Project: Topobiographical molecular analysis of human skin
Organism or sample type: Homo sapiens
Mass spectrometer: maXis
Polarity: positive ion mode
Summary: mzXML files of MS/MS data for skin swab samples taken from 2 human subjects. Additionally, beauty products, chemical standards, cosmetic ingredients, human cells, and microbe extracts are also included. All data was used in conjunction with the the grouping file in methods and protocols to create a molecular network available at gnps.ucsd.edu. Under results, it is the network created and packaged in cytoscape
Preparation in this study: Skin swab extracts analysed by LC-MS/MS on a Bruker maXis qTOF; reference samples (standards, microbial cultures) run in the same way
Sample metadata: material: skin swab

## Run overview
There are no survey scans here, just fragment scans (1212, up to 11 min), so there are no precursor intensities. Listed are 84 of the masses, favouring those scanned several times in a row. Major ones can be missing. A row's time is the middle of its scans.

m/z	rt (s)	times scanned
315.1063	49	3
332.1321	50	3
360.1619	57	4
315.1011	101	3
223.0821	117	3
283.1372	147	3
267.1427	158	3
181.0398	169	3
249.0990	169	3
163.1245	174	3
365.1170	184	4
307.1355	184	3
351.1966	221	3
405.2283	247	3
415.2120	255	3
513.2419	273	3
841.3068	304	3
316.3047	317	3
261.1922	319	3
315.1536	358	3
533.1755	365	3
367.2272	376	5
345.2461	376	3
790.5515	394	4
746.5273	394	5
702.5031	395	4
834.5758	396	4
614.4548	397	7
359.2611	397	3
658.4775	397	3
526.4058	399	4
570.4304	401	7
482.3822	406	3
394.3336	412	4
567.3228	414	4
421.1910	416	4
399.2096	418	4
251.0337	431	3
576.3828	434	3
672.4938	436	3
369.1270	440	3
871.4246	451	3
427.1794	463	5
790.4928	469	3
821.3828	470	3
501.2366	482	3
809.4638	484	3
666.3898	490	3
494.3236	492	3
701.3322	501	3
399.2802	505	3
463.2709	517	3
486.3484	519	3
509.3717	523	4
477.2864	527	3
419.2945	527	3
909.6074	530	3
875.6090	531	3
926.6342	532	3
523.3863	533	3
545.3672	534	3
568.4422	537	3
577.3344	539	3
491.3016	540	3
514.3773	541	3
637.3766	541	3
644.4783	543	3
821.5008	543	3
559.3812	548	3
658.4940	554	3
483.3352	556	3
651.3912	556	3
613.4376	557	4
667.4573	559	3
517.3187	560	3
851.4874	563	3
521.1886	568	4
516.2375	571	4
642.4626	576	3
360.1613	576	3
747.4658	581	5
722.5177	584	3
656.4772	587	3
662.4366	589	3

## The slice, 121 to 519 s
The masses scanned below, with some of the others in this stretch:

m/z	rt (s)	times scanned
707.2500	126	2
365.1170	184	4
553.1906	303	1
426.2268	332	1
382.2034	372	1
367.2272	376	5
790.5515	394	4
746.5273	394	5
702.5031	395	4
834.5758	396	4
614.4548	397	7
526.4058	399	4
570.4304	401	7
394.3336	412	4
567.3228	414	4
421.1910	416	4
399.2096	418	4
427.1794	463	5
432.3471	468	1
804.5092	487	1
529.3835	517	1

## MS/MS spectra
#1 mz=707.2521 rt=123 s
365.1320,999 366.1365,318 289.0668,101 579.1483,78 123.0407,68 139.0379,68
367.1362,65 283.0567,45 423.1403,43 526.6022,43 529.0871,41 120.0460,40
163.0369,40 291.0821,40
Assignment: Ion formula probably C32H44NaO16+. Estimated probability 0.53.
Peak formulas, by exact mass:
139.0379: C7H7O3+
123.0407: C5H8NaO2+

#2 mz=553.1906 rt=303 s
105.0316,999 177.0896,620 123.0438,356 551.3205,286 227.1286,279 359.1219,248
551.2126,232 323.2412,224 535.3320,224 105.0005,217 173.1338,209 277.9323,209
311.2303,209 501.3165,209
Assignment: Ion formula probably C26H33O13+.

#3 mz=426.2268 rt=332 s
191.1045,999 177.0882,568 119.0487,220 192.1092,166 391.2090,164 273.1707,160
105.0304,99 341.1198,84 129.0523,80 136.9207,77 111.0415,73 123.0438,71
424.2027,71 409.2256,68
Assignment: Ion formula probably C25H32NO5+. The call may need more than this one scan. Estimated probability 0.56.
Peak formulas, by exact mass:
191.1045: C12H15O2+
177.0882: C11H13O2+
129.0523: C6H9O3+
123.0438: C7H7O2+
119.0487: C8H7O+
111.0415: C6H7O2+

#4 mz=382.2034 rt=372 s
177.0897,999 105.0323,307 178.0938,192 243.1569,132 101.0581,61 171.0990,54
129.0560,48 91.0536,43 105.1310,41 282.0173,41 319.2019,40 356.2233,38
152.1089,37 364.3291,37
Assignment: Ion formula probably C23H28NO4+. Estimated probability 0.57.
Peak formulas, by exact mass:
243.1569: C13H23O4+ (C10H5N lost)
177.0897: C11H13O2+
171.0990: C9H15O3+
105.0323: C7H5O+
101.0581: C5H9O2+
91.0536: C7H7+

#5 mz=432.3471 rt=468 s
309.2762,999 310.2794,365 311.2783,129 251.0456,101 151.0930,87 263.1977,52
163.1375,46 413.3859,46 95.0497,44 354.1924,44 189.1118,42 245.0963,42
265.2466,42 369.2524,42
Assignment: Ion formula probably C27H46NO3+. Estimated probability 0.50.
Peak formulas, by exact mass:
309.2762: C20H37O2+ (C7H9NO lost)
263.1977: C17H27O2+ (C10H19NO lost)
95.0497: C6H7O+

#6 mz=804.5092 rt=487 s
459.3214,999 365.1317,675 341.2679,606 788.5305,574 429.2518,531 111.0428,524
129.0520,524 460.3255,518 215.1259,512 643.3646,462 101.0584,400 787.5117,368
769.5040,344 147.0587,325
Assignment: Ion formula probably C41H74NO14+. Estimated probability 0.59.
Peak formulas, by exact mass:
643.3646: C33H55O12+ (C8H19NO2 lost)
460.3255: C24H46NO7+
429.2518: C33H33+
365.1317: C29H17+
341.2679: C20H37O4+
215.1259: C11H19O4+
129.0520: C6H9O3+
111.0428: C6H7O2+
101.0584: C5H9O2+

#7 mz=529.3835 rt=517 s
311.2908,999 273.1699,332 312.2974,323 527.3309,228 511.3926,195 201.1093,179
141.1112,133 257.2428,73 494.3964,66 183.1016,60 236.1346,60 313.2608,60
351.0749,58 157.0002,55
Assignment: Ion formula probably C28H58KO6+. Another ion of the same compound would help confirm this. Estimated probability 0.69.
Peak formulas, by exact mass:
311.2908: C20H39O2+
201.1093: C10H17O4+
183.1016: C10H15O3+

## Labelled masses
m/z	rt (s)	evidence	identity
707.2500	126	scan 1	tentatively C32H44NaO16+
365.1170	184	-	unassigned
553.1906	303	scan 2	tentatively C26H33O13+
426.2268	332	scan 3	tentatively C25H32NO5+
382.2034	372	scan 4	tentatively C23H28NO4+
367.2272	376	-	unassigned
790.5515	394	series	likely an ethoxylated polymer, one of a series 44.026 Da apart in neutral mass
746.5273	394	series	likely an ethoxylated polymer, one of a series 44.026 Da apart in neutral mass
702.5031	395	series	likely an ethoxylated polymer, one of a series 44.026 Da apart in neutral mass
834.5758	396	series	likely an ethoxylated polymer, one of a series 44.026 Da apart in neutral mass
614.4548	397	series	likely an ethoxylated polymer, one of a series 44.026 Da apart in neutral mass
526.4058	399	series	likely an ethoxylated polymer, one of a series 44.026 Da apart in neutral mass
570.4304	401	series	likely an ethoxylated polymer, one of a series 44.026 Da apart in neutral mass
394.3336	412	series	likely an ethoxylated polymer, one of a series 44.026 Da apart in neutral mass
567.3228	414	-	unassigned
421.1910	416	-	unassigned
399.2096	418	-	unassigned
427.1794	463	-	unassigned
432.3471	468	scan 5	tentatively C27H46NO3+
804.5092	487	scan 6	tentatively C41H74NO14+
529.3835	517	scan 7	tentatively C28H58KO6+